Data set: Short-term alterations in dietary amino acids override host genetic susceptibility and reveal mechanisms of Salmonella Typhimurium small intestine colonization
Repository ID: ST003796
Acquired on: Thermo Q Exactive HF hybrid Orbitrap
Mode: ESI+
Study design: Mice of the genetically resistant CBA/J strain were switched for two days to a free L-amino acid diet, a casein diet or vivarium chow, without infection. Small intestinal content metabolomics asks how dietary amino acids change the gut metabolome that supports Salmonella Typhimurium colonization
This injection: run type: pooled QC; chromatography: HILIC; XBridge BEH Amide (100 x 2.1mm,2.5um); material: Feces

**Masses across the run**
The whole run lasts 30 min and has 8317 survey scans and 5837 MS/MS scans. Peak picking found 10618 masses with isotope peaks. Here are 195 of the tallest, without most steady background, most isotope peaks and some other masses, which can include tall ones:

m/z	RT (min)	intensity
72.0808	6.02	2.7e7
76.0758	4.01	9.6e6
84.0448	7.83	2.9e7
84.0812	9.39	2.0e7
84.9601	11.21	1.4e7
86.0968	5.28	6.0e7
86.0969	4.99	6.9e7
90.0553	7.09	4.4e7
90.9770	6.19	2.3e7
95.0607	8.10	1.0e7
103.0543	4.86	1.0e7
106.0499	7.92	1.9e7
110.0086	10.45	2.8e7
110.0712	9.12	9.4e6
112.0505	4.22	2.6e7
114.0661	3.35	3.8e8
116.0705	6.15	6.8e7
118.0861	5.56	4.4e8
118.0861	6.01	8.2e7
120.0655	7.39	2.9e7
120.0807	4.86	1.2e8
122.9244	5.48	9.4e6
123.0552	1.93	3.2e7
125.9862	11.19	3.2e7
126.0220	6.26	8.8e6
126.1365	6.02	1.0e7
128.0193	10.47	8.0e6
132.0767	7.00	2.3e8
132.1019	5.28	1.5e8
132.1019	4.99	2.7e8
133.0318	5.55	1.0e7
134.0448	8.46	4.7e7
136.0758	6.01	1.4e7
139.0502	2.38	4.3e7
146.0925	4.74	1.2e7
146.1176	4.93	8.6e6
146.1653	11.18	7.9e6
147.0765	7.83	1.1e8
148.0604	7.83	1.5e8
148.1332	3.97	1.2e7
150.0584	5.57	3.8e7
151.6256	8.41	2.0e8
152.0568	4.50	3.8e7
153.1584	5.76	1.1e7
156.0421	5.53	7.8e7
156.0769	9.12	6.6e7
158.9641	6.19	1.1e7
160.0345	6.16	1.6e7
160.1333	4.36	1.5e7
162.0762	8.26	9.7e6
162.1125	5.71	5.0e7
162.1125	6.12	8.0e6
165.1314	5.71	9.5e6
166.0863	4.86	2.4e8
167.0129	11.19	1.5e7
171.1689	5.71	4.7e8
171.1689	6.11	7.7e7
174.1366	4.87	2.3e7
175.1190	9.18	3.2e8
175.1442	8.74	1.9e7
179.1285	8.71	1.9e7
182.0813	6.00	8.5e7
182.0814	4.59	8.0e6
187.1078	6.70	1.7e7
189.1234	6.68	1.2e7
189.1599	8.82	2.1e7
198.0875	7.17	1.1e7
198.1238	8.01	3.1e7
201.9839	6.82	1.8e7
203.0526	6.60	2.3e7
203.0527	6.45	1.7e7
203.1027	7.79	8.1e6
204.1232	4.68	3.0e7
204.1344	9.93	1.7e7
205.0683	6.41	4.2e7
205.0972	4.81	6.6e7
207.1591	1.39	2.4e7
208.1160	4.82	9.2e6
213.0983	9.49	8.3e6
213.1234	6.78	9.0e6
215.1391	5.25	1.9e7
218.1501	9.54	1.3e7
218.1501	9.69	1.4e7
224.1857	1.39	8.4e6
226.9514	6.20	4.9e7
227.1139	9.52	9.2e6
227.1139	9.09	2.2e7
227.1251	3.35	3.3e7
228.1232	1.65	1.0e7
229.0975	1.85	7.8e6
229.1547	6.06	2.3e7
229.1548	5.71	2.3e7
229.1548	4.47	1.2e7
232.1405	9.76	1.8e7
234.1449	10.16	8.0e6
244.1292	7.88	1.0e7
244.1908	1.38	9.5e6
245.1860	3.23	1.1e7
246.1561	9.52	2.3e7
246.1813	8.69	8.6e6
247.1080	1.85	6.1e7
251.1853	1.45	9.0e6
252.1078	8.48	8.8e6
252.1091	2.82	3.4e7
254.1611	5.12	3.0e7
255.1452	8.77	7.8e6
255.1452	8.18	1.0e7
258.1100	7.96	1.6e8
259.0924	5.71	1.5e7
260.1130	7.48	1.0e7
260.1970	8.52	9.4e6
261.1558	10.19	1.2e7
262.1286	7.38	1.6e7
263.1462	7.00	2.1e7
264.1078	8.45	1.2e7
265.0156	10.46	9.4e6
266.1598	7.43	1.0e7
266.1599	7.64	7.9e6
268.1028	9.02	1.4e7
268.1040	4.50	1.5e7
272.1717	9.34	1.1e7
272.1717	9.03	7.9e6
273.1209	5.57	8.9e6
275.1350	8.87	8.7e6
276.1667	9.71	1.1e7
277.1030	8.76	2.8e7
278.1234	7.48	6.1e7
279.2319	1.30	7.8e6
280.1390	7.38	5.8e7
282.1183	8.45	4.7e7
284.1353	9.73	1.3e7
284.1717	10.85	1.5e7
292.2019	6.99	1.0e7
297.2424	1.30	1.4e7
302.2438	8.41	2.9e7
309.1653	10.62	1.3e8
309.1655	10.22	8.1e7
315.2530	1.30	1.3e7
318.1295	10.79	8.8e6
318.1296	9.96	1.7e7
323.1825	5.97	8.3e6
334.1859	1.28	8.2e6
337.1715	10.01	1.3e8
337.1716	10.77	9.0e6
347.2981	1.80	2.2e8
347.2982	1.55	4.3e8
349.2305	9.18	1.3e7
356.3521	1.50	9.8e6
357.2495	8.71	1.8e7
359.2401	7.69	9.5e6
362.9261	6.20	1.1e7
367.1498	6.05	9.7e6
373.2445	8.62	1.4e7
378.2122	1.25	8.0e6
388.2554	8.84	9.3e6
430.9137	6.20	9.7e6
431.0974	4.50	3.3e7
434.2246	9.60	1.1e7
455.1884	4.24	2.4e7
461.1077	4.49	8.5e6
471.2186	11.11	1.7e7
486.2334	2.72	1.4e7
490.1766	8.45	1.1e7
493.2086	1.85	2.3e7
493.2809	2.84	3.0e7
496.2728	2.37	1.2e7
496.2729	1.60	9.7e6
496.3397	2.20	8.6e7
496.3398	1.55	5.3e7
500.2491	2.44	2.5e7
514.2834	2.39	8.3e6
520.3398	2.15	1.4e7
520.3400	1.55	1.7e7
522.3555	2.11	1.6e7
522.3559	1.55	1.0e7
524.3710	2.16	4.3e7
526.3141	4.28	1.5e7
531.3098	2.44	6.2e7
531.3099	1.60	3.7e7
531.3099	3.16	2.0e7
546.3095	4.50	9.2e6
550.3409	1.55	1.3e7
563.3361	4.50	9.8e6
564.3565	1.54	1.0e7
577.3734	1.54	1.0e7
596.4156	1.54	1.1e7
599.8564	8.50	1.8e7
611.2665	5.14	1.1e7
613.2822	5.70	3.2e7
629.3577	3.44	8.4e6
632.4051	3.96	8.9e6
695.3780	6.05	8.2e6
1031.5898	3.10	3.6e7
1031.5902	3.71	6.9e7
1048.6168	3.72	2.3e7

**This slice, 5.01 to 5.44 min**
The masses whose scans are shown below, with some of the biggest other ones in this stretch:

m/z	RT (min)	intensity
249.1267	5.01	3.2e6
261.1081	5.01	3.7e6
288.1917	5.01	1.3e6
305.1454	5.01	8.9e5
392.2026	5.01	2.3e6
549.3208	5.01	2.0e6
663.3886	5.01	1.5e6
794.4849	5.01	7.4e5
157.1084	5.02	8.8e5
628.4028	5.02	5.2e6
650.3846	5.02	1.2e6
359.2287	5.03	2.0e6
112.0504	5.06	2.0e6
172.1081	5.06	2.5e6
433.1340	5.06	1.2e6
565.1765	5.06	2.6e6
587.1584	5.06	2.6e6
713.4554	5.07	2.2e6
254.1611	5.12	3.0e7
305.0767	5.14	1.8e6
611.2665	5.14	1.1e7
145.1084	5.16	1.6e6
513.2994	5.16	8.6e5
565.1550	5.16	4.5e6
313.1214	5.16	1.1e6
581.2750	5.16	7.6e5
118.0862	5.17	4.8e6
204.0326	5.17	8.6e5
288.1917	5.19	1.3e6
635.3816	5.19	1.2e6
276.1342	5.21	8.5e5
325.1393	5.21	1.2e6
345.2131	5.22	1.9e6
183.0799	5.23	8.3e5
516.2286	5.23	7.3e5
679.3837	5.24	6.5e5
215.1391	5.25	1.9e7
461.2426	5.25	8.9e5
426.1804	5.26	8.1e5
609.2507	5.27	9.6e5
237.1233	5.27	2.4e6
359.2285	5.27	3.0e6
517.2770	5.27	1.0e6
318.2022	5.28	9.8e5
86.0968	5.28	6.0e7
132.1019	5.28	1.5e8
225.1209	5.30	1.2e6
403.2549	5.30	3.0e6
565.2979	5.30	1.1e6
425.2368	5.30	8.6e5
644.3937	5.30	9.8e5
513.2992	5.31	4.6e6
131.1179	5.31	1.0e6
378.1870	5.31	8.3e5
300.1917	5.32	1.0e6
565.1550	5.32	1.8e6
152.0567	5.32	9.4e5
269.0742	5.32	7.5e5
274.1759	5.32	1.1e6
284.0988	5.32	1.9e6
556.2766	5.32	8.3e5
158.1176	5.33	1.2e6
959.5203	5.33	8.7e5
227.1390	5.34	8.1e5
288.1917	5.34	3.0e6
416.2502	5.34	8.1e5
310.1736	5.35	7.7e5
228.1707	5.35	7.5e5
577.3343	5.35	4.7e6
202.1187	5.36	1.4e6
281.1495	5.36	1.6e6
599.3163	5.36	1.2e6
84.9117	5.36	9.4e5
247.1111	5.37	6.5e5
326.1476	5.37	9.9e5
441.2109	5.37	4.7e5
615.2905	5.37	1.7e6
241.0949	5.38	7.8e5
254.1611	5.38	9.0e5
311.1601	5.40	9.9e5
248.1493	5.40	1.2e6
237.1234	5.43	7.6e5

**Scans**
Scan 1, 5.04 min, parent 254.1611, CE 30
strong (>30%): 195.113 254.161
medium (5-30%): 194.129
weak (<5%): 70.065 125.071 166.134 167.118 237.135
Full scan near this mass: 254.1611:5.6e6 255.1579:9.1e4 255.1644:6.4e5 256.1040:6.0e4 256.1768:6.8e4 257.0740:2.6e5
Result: [M+H]+ of C11H19N5O2; a weak lead is Verpacamide A, NC(N)=NCCCC1NC(=O)C2CCCN2C1=O or something close to it. Estimated probability 0.60.
Annotated peaks: m/z 254.161 C11H20N5O2+ precursor; m/z 237.135 C11H17N4O2+; m/z 195.113 C10H15N2O2+; m/z 194.129 C10H16N3O+; m/z 167.118 C9H15N2O+

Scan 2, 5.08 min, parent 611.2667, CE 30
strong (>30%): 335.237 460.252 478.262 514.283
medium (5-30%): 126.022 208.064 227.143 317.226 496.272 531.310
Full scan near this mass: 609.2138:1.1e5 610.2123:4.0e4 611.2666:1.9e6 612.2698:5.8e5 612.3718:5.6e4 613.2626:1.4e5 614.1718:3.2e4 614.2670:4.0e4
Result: Likely formula C26H43NO10S2 ([M+NH4]+, ion C26H47N2O10S2+). Estimated probability 0.80.
Annotated peaks: m/z 531.310 C26H47N2O7S+; m/z 514.283 C26H44NO7S+; m/z 227.143 C16H19O+; m/z 208.064 C7H14NO4S+; m/z 126.022 C2H8NO3S+
Chance of each structure for C26H43NO10S2 [M+NH4]+: CC(CCC(=O)NCCS(=O)(=O)O)C1CCC2C3C(O)CC4CC(OS(=O)(=O)O)CCC4(C)C3CC(=O)C12C (in silico) 16%; CC(CCC(=O)NCCS(=O)(=O)O)C1CCC2C3C(OS(=O)(=O)O)CC4CC(O)CCC4(C)C3CC(=O)C12C (in silico) 3%; something else 81%

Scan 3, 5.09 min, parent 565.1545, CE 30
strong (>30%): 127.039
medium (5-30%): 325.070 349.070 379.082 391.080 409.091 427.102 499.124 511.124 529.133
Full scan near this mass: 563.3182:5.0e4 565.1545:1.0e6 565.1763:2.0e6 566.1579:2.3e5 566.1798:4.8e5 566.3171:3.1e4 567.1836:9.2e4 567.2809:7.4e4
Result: [M+H]+ of C26H28O14; probably Isoschaftoside, O=c1cc(-c2ccc(O)cc2)oc2c(C3OC(CO)C(O)C(O)C3O)c(O)c(C3OCC(O)C(O)C3O)c(O)c12 or a near isomer. Estimated probability 0.86. The spectrum may be mixed.
Annotated peaks: m/z 529.133 C26H25O12+; m/z 511.124 C26H23O11+; m/z 499.124 C25H23O11+; m/z 427.102 C22H19O9+; m/z 325.070 C18H13O6+; m/z 127.039 C6H7O3+
Chance of each structure for C26H28O14 [M+H]+: Isoschaftoside, O=c1cc(-c2ccc(O)cc2)oc2c(C3OC(CO)C(O)C(O)C3O)c(O)c(C3OCC(O)C(O)C3O)c(O)c12 19%; Schaftoside, O=c1cc(-c2ccc(O)cc2)oc2c(C3OCC(O)C(O)C3O)c(O)c(C3OC(CO)C(O)C(O)C3O)c(O)c12 11%; O=c1c(C2OCC(O)C(O)C2O)c(-c2ccc(O)cc2)oc2cc(O)c(C3OC(CO)C(O)C(O)C3O)c(O)c12 3%; something else 67%

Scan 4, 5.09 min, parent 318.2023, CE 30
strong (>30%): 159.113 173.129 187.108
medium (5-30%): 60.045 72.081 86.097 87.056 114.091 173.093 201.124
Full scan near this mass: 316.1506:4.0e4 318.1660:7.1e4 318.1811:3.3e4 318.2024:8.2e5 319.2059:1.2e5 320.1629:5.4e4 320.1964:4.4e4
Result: Likely formula C14H27N3O5 ([M+H]+, ion C14H28N3O5+). Estimated probability 1.00. Likely class: Carboxylic acids and derivatives.
Annotated peaks: m/z 201.124 C9H17N2O3+; m/z 187.108 C8H15N2O3+; m/z 173.129 C8H17N2O2+; m/z 173.093 C7H13N2O3+; m/z 159.113 C7H15N2O2+; m/z 114.091 C6H12NO+; m/z 87.056 C3H7N2O+; m/z 86.097 C5H12N+; m/z 72.081 C4H10N+; m/z 60.045 C2H6NO+
Chance of each structure for C14H27N3O5 [M+H]+: Ser-Val-Ile, CCC(C)C(NC(=O)C(NC(=O)C(N)CO)C(C)C)C(=O)O 20%; Ser-Val-Leu, CC(C)CC(NC(=O)C(NC(=O)C(N)CO)C(C)C)C(=O)O 15%; Ser-Leu-Val, CC(C)CC(NC(=O)C(N)CO)C(=O)NC(C(=O)O)C(C)C 7%; something else 58%

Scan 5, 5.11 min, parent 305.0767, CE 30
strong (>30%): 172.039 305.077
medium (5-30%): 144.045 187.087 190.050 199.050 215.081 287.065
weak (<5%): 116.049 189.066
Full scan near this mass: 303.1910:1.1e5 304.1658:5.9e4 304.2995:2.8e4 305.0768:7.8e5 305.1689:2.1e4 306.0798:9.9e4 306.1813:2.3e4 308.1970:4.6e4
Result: [M+H]+ of C14H12N2O6; a weak lead is 2-(2-oxo-1,2-dihydroquinoline-4-carboxamido)succinic acid, O=C(O)CC(NC(=O)c1cc(O)nc2ccccc12)C(=O)O or something close to it. Estimated probability 0.51.
Annotated peaks: m/z 305.077 C14H13N2O6+ precursor; m/z 215.081 C12H11N2O2+; m/z 199.050 C11H7N2O2+; m/z 190.050 C10H8NO3+; m/z 189.066 C10H9N2O2+; m/z 187.087 C11H11N2O+; m/z 172.039 C10H6NO2+; m/z 144.045 C9H6NO+; m/z 116.049 C8H6N+
Chance of each structure for C14H12N2O6 [M+H]+: 2-(2-oxo-1,2-dihydroquinoline-4-carboxamido)succinic acid, O=C(O)CC(NC(=O)c1cc(O)nc2ccccc12)C(=O)O 30%; something else 70%

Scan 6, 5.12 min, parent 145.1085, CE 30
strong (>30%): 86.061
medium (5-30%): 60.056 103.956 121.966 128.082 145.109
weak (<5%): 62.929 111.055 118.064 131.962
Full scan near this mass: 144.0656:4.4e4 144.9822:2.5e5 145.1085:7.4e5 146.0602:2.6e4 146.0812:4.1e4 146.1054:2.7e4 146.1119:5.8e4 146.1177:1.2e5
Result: Likely 4-guanidinobutanamide, NC(=O)CCCN=C(N)N (C5H12N4O, [M+H]+). Estimated probability 0.80.
Annotated peaks: m/z 145.109 C5H13N4O+ precursor; m/z 128.082 C5H10N3O+; m/z 86.061 C4H8NO+ from *CCCC(N)=O
Chance of each structure for C5H12N4O [M+H]+: 4-guanidinobutanamide, NC(=O)CCCN=C(N)N 80%; something else 20%

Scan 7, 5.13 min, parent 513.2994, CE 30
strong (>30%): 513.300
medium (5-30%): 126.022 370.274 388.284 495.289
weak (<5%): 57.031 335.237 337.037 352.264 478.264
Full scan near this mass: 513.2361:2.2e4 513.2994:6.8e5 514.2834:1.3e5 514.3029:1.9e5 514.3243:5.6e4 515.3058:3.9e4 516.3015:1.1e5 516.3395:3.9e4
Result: Likely formula C26H44N2O6S ([M+H]+, ion C26H45N2O6S+). Estimated probability 0.77.
Annotated peaks: m/z 513.300 C26H45N2O6S+ precursor; m/z 495.289 C26H43N2O5S+; m/z 478.264 C26H40NO5S+; m/z 388.284 C24H38NO3+; m/z 370.274 C24H36NO2+; m/z 352.264 C24H34NO+; m/z 126.022 C2H8NO3S+

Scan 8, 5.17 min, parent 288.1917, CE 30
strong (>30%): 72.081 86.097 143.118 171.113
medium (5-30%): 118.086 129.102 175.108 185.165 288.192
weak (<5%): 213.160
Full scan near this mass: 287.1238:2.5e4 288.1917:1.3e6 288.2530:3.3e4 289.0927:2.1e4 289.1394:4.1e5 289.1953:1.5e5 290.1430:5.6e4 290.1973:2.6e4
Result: [M+H]+ of C13H25N3O4; a weak lead is Ile-Gly-Val, CCC(C)C(N)C(=O)NCC(=O)NC(C(=O)O)C(C)C or something close to it. Estimated probability 0.55.
Annotated peaks: m/z 288.192 C13H26N3O4+ precursor; m/z 213.160 C11H21N2O2+; m/z 185.165 C10H21N2O+; m/z 175.108 C7H15N2O3+; m/z 171.113 C8H15N2O2+; m/z 143.118 C7H15N2O+; m/z 129.102 C6H13N2O+; m/z 118.086 C5H12NO2+; m/z 86.097 C5H12N+; m/z 72.081 C4H10N+

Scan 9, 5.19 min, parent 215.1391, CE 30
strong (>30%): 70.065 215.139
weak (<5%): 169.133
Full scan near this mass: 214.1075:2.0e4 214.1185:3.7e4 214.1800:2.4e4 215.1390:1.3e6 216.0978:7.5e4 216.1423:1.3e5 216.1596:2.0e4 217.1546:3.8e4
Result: [M+H]+ of C10H18N2O3; a weak lead is H-Pro-Val-OH, CC(C)C(NC(=O)C1CCCN1)C(=O)O or something close to it. Estimated probability 0.64.
Annotated peaks: m/z 215.139 C10H19N2O3+ precursor; m/z 70.065 C4H8N+

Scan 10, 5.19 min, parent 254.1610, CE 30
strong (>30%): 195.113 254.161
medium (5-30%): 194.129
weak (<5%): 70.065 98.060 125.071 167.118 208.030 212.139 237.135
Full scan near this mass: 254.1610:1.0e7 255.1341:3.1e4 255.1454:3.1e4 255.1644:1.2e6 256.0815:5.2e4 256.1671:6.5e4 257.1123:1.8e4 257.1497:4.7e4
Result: [M+H]+ of C11H19N5O2; a weak lead is Verpacamide A, NC(N)=NCCCC1NC(=O)C2CCCN2C1=O or something close to it. Estimated probability 0.60.
Annotated peaks: m/z 254.161 C11H20N5O2+ precursor; m/z 237.135 C11H17N4O2+; m/z 195.113 C10H15N2O2+; m/z 194.129 C10H16N3O+; m/z 167.118 C9H15N2O+

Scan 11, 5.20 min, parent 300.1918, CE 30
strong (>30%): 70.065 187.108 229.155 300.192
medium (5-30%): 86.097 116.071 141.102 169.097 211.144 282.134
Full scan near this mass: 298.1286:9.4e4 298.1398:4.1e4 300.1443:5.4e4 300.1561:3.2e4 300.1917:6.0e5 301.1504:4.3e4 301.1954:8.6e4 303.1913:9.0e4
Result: [M+H]+ of C14H25N3O4; a weak lead is Ala-Pro-Ile, CCC(C)C(NC(=O)C1CCCN1C(=O)C(C)N)C(=O)O or something close to it. Estimated probability 0.51.
Annotated peaks: m/z 300.192 C14H26N3O4+ precursor; m/z 229.155 C11H21N2O3+; m/z 211.144 C11H19N2O2+; m/z 187.108 C8H15N2O3+; m/z 169.097 C8H13N2O2+; m/z 141.102 C7H13N2O+; m/z 116.071 C5H10NO2+; m/z 86.097 C5H12N+; m/z 70.065 C4H8N+

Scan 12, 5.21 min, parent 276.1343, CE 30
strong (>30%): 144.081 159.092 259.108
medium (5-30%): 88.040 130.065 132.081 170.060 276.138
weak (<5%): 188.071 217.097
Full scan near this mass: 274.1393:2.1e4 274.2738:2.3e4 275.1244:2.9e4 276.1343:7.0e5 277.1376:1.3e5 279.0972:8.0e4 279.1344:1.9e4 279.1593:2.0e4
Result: [M+H]+ of C14H17N3O3; probably tryptophylalanine, CC(NC(=O)C(N)Cc1c[nH]c2ccccc12)C(=O)O or a near isomer. Estimated probability 0.75. Likely class: Carboxylic acids and derivatives.
Annotated peaks: m/z 259.108 C14H15N2O3+; m/z 170.060 C11H8NO+; m/z 159.092 C10H11N2+; m/z 144.081 C10H10N+; m/z 132.081 C9H10N+; m/z 130.065 C9H8N+; m/z 88.040 C3H6NO2+

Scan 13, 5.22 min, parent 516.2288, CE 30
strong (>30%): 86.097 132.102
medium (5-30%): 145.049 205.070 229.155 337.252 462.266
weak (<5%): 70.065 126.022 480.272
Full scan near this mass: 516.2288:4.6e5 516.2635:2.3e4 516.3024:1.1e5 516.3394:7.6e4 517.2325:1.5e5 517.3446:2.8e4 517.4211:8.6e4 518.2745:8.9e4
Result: Ion formula probably C20H38NO14+. Estimated probability 0.82.
Annotated peaks: m/z 205.070 C8H13O6+; m/z 145.049 C6H9O4+; m/z 132.102 C6H14NO2+; m/z 86.097 C5H12N+

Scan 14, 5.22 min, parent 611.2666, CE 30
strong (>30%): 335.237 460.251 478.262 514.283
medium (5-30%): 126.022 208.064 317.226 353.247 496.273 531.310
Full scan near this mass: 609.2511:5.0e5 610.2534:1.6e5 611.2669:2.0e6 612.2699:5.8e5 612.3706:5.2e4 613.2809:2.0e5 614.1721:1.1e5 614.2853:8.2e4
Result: Likely formula C26H43NO10S2 ([M+NH4]+, ion C26H47N2O10S2+). Estimated probability 0.83.
Annotated peaks: m/z 531.310 C26H47N2O7S+; m/z 514.283 C26H44NO7S+; m/z 353.247 C16H37N2O4S+; m/z 208.064 C7H14NO4S+; m/z 126.022 C2H8NO3S+
Chance of each structure for C26H43NO10S2 [M+NH4]+: CC(CCC(=O)NCCS(=O)(=O)O)C1CCC2C3C(=O)CC4CC(OS(=O)(=O)O)CCC4(C)C3CC(O)C12C (in silico) 6%; CC(CCC(=O)NCCS(=O)(=O)O)C1CCC2C3C(OS(=O)(=O)O)CC4CC(=O)CCC4(C)C3CC(O)C12C (in silico) 4%; something else 90%

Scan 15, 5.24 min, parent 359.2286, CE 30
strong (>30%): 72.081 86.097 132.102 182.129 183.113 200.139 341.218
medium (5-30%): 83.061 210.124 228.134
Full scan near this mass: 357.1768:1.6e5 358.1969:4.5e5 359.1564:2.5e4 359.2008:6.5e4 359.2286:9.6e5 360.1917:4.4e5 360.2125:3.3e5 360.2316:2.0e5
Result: [M+H]+ of C16H30N4O5; a weak lead is Gln-Val-Leu, CC(C)CC(NC(=O)C(NC(=O)C(N)CCC(N)=O)C(C)C)C(=O)O or something close to it. Estimated probability 0.50.
Annotated peaks: m/z 341.218 C16H29N4O4+; m/z 228.134 C10H18N3O3+; m/z 210.124 C10H16N3O2+; m/z 200.139 C9H18N3O2+; m/z 183.113 C9H15N2O2+; m/z 182.129 C9H16N3O+; m/z 132.102 C6H14NO2+; m/z 86.097 C5H12N+; m/z 83.061 C4H7N2+; m/z 72.081 C4H10N+

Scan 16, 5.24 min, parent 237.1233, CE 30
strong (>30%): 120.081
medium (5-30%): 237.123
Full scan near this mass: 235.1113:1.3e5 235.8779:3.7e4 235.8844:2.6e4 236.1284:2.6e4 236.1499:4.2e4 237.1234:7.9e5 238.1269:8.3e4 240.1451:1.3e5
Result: Likely formula C12H16N2O3 ([M+H]+, ion C12H17N2O3+). This scan alone may not settle the call. Estimated probability 0.93.
Annotated peaks: m/z 237.123 C12H17N2O3+ precursor; m/z 120.081 C8H10N+
Chance of each structure for C12H16N2O3 [M+H]+: Ala-phe, CC(N)C(=O)NC(Cc1ccccc1)C(=O)O 28%; something else 72%

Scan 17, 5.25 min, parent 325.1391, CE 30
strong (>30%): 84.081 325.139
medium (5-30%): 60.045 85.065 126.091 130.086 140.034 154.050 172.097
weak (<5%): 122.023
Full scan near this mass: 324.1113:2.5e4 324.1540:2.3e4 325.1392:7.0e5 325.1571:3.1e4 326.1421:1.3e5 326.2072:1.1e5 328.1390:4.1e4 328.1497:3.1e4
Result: Tentative formulas, best first: C15H21N2O6+, score 0.61. If right, neutral C15H20N2O6, [M+H]+. Under C15H21N2O6+: peaks explained: 172.097 C8H14NO3+, 154.050 C7H8NO3+, 140.034 C6H6NO3+, 130.086 C6H12NO2+, 126.091 C7H12NO+, 122.023 C6H4NO2+, 85.065 C5H9O+, 84.081 C5H10N+, 60.045 C2H6NO+. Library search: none.

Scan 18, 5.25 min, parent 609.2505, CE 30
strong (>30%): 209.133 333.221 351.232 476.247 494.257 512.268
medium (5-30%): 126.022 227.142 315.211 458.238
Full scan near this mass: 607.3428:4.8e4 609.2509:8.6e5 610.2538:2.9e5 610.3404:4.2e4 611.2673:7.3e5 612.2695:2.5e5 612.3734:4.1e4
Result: Ion formula probably C26H45N2O10S2+. Estimated probability 0.76.
Annotated peaks: m/z 512.268 C26H42NO7S+; m/z 126.022 C2H8NO3S+
Chance of each structure for C26H41NO10S2 [M+NH4]+: CC(CCC(=O)NCCS(=O)(=O)O)C1CCC2C3C(=O)CC4CC(=O)CCC4(C)C3CC(OS(=O)(=O)O)C12C (in silico) 11%; CC(CCC(=O)NCCS(=O)(=O)O)C1CCC2C3C(OS(=O)(=O)O)CC4=CC(=O)CCC4(C)C3CC(O)C12C (in silico) 4%; something else 85%

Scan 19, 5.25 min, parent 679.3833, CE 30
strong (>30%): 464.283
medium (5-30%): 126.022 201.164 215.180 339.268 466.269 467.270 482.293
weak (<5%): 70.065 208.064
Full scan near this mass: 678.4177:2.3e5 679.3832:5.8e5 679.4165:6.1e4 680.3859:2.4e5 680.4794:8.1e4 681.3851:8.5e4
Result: Likely formula C32H55NO11S ([M+NH4]+, ion C32H59N2O11S+).

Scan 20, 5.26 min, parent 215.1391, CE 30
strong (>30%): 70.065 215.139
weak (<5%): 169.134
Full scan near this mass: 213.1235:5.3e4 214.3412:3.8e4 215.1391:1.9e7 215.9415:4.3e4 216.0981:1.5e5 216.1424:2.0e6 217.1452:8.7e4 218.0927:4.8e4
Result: [M+H]+ of C10H18N2O3; a weak lead is H-Pro-Val-OH, CC(C)C(NC(=O)C1CCCN1)C(=O)O or something close to it. Estimated probability 0.64. Likely class: Carboxylic acids and derivatives.
Annotated peaks: m/z 215.139 C10H19N2O3+ precursor; m/z 70.065 C4H8N+

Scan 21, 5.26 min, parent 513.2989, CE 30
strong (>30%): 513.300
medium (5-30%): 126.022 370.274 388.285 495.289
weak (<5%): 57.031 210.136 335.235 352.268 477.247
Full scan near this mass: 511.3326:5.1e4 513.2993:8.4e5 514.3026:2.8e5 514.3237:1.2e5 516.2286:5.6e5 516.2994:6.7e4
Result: Likely formula C26H44N2O6S ([M+H]+, ion C26H45N2O6S+). Estimated probability 0.78.
Annotated peaks: m/z 513.300 C26H45N2O6S+ precursor; m/z 495.289 C26H43N2O5S+; m/z 388.285 C24H38NO3+; m/z 370.274 C24H36NO2+; m/z 352.268 C21H38NOS+; m/z 126.022 C2H8NO3S+

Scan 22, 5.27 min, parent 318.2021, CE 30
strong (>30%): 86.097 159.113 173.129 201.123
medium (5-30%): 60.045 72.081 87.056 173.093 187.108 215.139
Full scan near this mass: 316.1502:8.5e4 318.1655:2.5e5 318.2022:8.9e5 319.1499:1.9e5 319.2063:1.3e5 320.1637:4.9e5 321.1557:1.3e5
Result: Likely formula C14H27N3O5 ([M+H]+, ion C14H28N3O5+). Estimated probability 0.97. Likely class: Carboxylic acids and derivatives.
Annotated peaks: m/z 215.139 C10H19N2O3+; m/z 201.123 C9H17N2O3+; m/z 187.108 C8H15N2O3+; m/z 173.129 C8H17N2O2+; m/z 173.093 C7H13N2O3+; m/z 159.113 C7H15N2O2+; m/z 87.056 C3H7N2O+; m/z 86.097 C5H12N+; m/z 72.081 C4H10N+; m/z 60.045 C2H6NO+
Chance of each structure for C14H27N3O5 [M+H]+: Ser-Val-Ile, CCC(C)C(NC(=O)C(NC(=O)C(N)CO)C(C)C)C(=O)O 20%; Ser-Val-Leu, CC(C)CC(NC(=O)C(NC(=O)C(N)CO)C(C)C)C(=O)O 15%; Ser-Leu-Val, CC(C)CC(NC(=O)C(N)CO)C(=O)NC(C(=O)O)C(C)C 7%; something else 58%

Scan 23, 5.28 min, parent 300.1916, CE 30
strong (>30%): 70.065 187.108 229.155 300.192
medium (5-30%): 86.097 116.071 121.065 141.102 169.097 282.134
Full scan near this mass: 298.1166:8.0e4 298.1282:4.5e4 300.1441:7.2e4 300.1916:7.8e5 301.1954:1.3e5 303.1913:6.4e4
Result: [M+H]+ of C14H25N3O4; a weak lead is Ala-Pro-Ile, CCC(C)C(NC(=O)C1CCCN1C(=O)C(C)N)C(=O)O or something close to it. Estimated probability 0.51.
Annotated peaks: m/z 300.192 C14H26N3O4+ precursor; m/z 229.155 C11H21N2O3+; m/z 187.108 C8H15N2O3+; m/z 169.097 C8H13N2O2+; m/z 141.102 C7H13N2O+; m/z 121.065 C8H9O+; m/z 116.071 C5H10NO2+; m/z 86.097 C5H12N+; m/z 70.065 C4H8N+

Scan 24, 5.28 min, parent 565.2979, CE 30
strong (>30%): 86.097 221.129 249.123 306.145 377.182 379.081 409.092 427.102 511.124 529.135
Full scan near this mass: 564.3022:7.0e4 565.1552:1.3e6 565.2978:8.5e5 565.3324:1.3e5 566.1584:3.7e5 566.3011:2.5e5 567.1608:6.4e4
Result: By mass alone: 86.097 C5H12N+. No confident formula. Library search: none. The spectrum may be mixed.

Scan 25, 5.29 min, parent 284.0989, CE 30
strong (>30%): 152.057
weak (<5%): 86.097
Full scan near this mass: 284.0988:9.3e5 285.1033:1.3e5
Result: Likely formula C10H13N5O5 ([M+H]+, ion C10H14N5O5+). Estimated probability 0.77.
Annotated peaks: m/z 152.057 C5H6N5O+
Chance of each structure for C10H13N5O5 [M+H]+: Guanosine, Nc1nc2c(ncn2C2OC(CO)C(O)C2O)c(=O)[nH]1 34%; Crotonoside, Nc1nc(O)nc2c1ncn2C1OC(CO)C(O)C1O 7%; OCC1OC(n2cnc3c(NO)ncnc32)C(O)C1O 3%; something else 56%

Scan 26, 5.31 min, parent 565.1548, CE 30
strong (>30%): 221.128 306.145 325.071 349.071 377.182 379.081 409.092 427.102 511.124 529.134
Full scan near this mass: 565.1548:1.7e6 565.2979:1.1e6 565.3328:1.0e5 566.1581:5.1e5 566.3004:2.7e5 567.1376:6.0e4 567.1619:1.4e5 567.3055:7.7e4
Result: Mass differences fit 2 H2O to 529.134, 3 H2O to 511.124. No confident formula. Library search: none.

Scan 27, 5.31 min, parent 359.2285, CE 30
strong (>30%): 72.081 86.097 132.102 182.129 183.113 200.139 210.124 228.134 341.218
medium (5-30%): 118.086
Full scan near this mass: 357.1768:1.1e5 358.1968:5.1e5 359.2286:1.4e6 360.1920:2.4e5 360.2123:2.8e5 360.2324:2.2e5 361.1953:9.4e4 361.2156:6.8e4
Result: [M+H]+ of C16H30N4O5; a weak lead is Gln-Val-Leu, CC(C)CC(NC(=O)C(NC(=O)C(N)CCC(N)=O)C(C)C)C(=O)O or something close to it. Estimated probability 0.51.
Annotated peaks: m/z 341.218 C16H29N4O4+; m/z 228.134 C10H18N3O3+; m/z 210.124 C10H16N3O2+; m/z 200.139 C9H18N3O2+; m/z 183.113 C9H15N2O2+; m/z 182.129 C9H16N3O+; m/z 132.102 C6H14NO2+; m/z 118.086 C5H12NO2+; m/z 86.097 C5H12N+; m/z 72.081 C4H10N+
Chance of each structure for C16H30N4O5 [M+H]+: Gln-Val-Leu, CC(C)CC(NC(=O)C(NC(=O)C(N)CCC(N)=O)C(C)C)C(=O)O 33%; Gln-Val-Ile, CCC(C)C(NC(=O)C(NC(=O)C(N)CCC(N)=O)C(C)C)C(=O)O 12%; something else 55%

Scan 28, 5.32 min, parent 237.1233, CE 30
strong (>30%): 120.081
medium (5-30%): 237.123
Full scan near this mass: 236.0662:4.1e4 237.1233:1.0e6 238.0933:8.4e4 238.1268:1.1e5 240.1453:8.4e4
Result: Likely formula C12H16N2O3 ([M+H]+, ion C12H17N2O3+). This scan alone may not settle the call. Estimated probability 0.93.
Annotated peaks: m/z 237.123 C12H17N2O3+ precursor; m/z 120.081 C8H10N+
Chance of each structure for C12H16N2O3 [M+H]+: Ala-phe, CC(N)C(=O)NC(Cc1ccccc1)C(=O)O 28%; something else 72%

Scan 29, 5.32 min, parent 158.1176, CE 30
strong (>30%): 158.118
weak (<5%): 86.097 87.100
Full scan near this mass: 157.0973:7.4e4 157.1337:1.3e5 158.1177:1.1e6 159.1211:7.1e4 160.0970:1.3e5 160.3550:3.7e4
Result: Ion formula probably C8H16NO2+. This scan alone may not settle the call.

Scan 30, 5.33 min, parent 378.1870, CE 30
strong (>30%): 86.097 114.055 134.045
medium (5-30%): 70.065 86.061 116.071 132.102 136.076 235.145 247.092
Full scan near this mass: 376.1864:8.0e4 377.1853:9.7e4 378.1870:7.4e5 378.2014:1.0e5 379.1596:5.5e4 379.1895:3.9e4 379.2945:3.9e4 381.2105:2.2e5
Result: By mass alone: 136.076 C8H10NO+, 132.102 C6H14NO2+, 116.071 C5H10NO2+, 114.055 C5H8NO2+, 86.097 C5H12N+, 86.061 C4H8NO+, 70.065 C4H8N+. No confident formula. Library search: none.

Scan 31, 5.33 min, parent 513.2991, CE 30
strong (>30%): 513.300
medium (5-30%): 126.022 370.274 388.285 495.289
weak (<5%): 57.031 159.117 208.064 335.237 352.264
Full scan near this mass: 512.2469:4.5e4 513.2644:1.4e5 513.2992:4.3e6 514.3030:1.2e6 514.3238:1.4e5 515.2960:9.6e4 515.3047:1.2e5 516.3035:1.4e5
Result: Likely formula C26H44N2O6S ([M+H]+, ion C26H45N2O6S+). Estimated probability 0.79.
Annotated peaks: m/z 513.300 C26H45N2O6S+ precursor; m/z 495.289 C26H43N2O5S+; m/z 388.285 C24H38NO3+; m/z 370.274 C24H36NO2+; m/z 352.264 C24H34NO+; m/z 208.064 C7H14NO4S+; m/z 159.117 C12H15+; m/z 126.022 C2H8NO3S+

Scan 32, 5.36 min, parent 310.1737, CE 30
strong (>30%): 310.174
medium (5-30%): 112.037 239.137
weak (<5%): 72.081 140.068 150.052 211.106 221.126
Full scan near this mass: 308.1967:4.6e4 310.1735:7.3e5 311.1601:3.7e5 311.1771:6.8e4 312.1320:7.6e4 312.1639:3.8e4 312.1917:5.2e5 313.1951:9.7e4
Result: [M+Na]+ of C13H25N3O4; a weak lead is Val-Val-Ala, CC(NC(=O)C(NC(=O)C(N)C(C)C)C(C)C)C(=O)O or something close to it. Estimated probability 0.57.
Annotated peaks: m/z 310.174 C13H25N3NaO4+ precursor; m/z 239.137 C10H20N2NaO3+; m/z 221.126 C10H18N2NaO2+; m/z 211.106 C8H16N2NaO3+; m/z 150.052 C6H9NNaO2+; m/z 140.068 C5H11NNaO2+; m/z 112.037 C3H7NNaO2+; m/z 72.081 C4H10N+

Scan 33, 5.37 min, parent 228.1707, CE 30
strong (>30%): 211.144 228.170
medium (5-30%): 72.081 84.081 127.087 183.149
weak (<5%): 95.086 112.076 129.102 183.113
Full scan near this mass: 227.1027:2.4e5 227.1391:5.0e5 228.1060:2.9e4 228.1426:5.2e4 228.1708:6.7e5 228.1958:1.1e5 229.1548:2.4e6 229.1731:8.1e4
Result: Likely formula C11H21N3O2 ([M+H]+, ion C11H22N3O2+). Estimated probability 0.89.
Annotated peaks: m/z 228.170 C11H22N3O2+ precursor; m/z 211.144 C11H19N2O2+; m/z 183.149 C10H19N2O+; m/z 183.113 C9H15N2O2+; m/z 127.087 C6H11N2O+; m/z 112.076 C6H10NO+; m/z 95.086 C7H11+; m/z 84.081 C5H10N+; m/z 72.081 C4H10N+
Chance of each structure for C11H21N3O2 [M+H]+: 3-(4-aminobutyl)-6-propan-2-ylpiperazine-2,5-dione, CC(C)C1NC(=O)C(CCCCN)NC1=O (in silico) 18%; something else 82%

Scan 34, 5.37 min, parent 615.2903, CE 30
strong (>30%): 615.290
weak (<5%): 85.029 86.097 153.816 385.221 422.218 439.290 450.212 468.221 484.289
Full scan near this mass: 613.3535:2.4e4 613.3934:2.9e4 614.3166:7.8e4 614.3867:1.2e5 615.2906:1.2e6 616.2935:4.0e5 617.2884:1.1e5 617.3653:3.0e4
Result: Likely formula C28H44N6O7 ([M+K]+, ion C28H44KN6O7+). Another ion of the same compound would help confirm this. Estimated probability 0.92.
Annotated peaks: m/z 615.290 C28H44KN6O7+ precursor; m/z 484.289 C23H40N4O7+•; m/z 468.221 C19H35KN5O6+; m/z 450.212 C19H33KN5O5+; m/z 385.221 C16H34KN4O4+; m/z 86.097 C5H12N+; m/z 85.029 C4H5O2+

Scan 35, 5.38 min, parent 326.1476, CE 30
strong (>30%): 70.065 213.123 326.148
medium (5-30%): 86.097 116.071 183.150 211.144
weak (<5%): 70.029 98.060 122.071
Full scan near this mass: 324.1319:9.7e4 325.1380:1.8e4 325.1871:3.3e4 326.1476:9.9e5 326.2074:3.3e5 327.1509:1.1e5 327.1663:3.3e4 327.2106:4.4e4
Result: Likely formula C13H25N3O4 ([M+K]+, ion C13H25KN3O4+). Another ion of the same compound would help confirm this. Estimated probability 0.92.
Annotated peaks: m/z 326.148 C13H25KN3O4+ precursor; m/z 213.123 C10H17N2O3+; m/z 211.144 C11H19N2O2+; m/z 183.150 C10H19N2O+; m/z 116.071 C5H10NO2+; m/z 98.060 C5H8NO+; m/z 86.097 C5H12N+; m/z 70.065 C4H8N+; m/z 70.029 C3H4NO+

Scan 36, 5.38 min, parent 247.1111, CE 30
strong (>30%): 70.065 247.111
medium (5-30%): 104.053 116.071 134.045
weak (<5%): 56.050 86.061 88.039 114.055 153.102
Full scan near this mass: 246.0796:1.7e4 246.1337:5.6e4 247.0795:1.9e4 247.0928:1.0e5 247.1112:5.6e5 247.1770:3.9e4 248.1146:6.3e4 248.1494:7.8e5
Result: [M+H]+ of C10H18N2O3S; probably Methionylproline, CSCCC(N)C(=O)N1CCCC1C(=O)O or a near isomer. Estimated probability 0.72.
Annotated peaks: m/z 247.111 C10H19N2O3S+ precursor; m/z 116.071 C5H10NO2+; m/z 104.053 C4H10NS+; m/z 70.065 C4H8N+

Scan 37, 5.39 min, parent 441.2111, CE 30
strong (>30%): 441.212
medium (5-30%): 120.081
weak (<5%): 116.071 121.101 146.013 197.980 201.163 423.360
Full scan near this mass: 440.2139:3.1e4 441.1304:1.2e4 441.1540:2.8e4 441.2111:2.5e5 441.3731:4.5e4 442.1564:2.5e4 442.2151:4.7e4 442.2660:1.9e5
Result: Likely formula C18H34N4O6 ([M+K]+, ion C18H34KN4O6+). Another ion of the same compound would help confirm this. Estimated probability 0.92.
Annotated peaks: m/z 441.212 C18H34KN4O6+ precursor; m/z 201.163 C15H21+; m/z 197.980 C5H5KNO5+; m/z 146.013 C7H7KO+•; m/z 121.101 C9H13+; m/z 120.081 C8H10N+; m/z 116.071 C5H10NO2+

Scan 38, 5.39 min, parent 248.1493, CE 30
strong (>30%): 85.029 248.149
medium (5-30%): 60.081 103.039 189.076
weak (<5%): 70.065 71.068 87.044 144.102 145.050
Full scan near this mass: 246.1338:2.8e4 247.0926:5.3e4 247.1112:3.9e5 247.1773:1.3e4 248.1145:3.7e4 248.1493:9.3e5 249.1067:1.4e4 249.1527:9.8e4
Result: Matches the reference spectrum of CAR 4:0;O: C11H21NO5, ion [M+H]+.
Annotated peaks: m/z 248.149 C11H22NO5+ precursor; m/z 189.076 C8H13O5+; m/z 144.102 C7H14NO2+; m/z 103.039 C4H7O3+; m/z 85.029 C4H5O2+; m/z 60.081 C3H10N+

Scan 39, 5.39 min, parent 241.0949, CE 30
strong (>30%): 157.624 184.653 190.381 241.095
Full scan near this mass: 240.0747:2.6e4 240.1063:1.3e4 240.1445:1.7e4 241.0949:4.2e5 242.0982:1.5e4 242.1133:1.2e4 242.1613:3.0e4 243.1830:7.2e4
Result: The ion is C9H18KN2O3+. Another ion of the same compound would help confirm this.

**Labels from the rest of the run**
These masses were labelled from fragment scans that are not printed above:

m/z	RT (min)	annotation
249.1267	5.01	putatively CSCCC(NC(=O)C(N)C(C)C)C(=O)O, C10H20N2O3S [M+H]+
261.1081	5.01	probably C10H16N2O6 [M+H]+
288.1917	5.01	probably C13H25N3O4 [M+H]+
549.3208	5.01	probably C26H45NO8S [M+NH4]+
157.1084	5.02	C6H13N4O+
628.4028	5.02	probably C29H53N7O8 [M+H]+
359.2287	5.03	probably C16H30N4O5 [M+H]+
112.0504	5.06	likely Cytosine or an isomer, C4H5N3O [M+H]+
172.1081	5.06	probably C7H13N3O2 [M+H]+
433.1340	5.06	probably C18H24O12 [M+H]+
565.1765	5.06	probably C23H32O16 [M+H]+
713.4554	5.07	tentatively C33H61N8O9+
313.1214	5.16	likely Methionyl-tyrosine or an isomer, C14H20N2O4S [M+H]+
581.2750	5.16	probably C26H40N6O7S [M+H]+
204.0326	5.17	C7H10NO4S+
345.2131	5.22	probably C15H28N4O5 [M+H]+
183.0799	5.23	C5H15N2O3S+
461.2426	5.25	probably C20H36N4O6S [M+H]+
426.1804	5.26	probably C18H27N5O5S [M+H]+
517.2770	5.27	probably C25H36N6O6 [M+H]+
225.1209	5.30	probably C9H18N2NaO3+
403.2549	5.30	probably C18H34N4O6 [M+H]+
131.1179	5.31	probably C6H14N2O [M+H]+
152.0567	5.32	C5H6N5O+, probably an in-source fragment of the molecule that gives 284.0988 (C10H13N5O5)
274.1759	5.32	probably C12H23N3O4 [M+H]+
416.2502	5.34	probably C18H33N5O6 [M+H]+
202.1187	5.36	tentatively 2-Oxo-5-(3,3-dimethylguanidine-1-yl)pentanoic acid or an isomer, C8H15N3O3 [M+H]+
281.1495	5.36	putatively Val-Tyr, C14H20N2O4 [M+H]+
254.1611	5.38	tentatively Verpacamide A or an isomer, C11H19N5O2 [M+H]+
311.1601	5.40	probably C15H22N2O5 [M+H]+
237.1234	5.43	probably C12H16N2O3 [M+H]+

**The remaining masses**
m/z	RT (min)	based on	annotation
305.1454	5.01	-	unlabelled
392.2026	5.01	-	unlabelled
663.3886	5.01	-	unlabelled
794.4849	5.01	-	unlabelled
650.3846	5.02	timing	probably [M+Na]+ of the molecule that gives 628.4028 (C29H53N7O8)
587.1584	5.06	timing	probably [M+Na]+ of the molecule that gives 565.1765 (C23H32O16)
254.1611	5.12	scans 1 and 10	tentatively Verpacamide A or an isomer, C11H19N5O2 [M+H]+
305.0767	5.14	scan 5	tentatively 2-(2-oxo-1,2-dihydroquinoline-4-carboxamido)succinic acid or an isomer, C14H12N2O6 [M+H]+
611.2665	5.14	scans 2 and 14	probably C26H43NO10S2 [M+NH4]+
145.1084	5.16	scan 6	likely 4-guanidinobutanamide, C5H12N4O [M+H]+
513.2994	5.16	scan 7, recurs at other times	probably C26H44N2O6S [M+H]+ (perhaps background, or a peak's tail)
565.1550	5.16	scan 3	likely Isoschaftoside or an isomer, C26H28O14 [M+H]+ (the spectrum may be mixed)
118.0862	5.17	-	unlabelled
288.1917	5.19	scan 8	tentatively Ile-Gly-Val or an isomer, C13H25N3O4 [M+H]+
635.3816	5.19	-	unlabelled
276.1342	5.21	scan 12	likely tryptophylalanine or an isomer, C14H17N3O3 [M+H]+
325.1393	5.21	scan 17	unlabelled
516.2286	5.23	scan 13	tentatively C20H38NO14+
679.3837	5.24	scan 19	probably C32H55NO11S [M+NH4]+
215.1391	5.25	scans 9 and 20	tentatively H-Pro-Val-OH or an isomer, C10H18N2O3 [M+H]+
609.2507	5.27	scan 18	tentatively C26H45N2O10S2+
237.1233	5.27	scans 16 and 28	probably C12H16N2O3 [M+H]+
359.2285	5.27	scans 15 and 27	tentatively Gln-Val-Leu or an isomer, C16H30N4O5 [M+H]+
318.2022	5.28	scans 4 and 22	probably C14H27N3O5 [M+H]+
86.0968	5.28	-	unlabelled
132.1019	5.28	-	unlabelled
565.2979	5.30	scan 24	unlabelled
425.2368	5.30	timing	probably [M+Na]+ of the molecule that gives 403.2549 (C18H34N4O6)
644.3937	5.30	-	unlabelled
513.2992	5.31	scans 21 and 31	probably C26H44N2O6S [M+H]+
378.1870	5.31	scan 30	unlabelled
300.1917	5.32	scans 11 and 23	tentatively Ala-Pro-Ile or an isomer, C14H25N3O4 [M+H]+
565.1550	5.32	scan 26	unlabelled
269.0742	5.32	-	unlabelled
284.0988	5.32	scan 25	probably C10H13N5O5 [M+H]+
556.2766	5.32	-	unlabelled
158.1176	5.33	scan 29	tentatively C8H16NO2+
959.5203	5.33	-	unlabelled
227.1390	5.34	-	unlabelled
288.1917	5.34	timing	probably [M+H]+ of the molecule that gives 310.1736 (tentatively Val-Val-Ala or an isomer)
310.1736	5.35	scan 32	tentatively Val-Val-Ala or an isomer, C13H25N3O4 [M+Na]+
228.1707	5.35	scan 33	probably C11H21N3O2 [M+H]+
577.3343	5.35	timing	probably [M+H]+ of the molecule that gives 615.2905 (C28H44N6O7)
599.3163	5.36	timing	probably [M+Na]+ of the molecule that gives 615.2905 (C28H44N6O7)
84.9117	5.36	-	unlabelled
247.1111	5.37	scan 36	likely Methionylproline or an isomer, C10H18N2O3S [M+H]+
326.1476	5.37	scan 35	probably C13H25N3O4 [M+K]+
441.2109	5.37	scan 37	probably C18H34N4O6 [M+K]+
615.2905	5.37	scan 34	probably C28H44N6O7 [M+K]+
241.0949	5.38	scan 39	probably C9H18KN2O3+
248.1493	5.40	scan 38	putatively CAR 4:0;O, C11H21NO5 [M+H]+

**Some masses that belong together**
- At 5.02 min, 2 masses probably come from one molecule, C29H53N7O8: 628.4028 [M+H]+ and 650.3846 [M+Na]+.
- At 5.06 min, 2 masses probably come from one molecule, C23H32O16: 565.1765 [M+H]+ and 587.1584 [M+Na]+.
- At 5.30 min, 2 masses probably come from one molecule, C18H34N4O6: 403.2549 [M+H]+ and 425.2368 [M+Na]+.
- At 5.32 min, 2 masses probably come from one molecule, C10H13N5O5: 284.0988 [M+H]+ and 152.0567 fragment.
- At 5.35 min, 2 masses probably come from one molecule, tentatively Val-Val-Ala or an isomer (C13H25N3O4): 310.1736 [M+Na]+ and 288.1917 [M+H]+.
- At 5.37 min, 3 masses probably come from one molecule, C28H44N6O7: 615.2905 [M+K]+, 577.3343 [M+H]+ and 599.3163 [M+Na]+.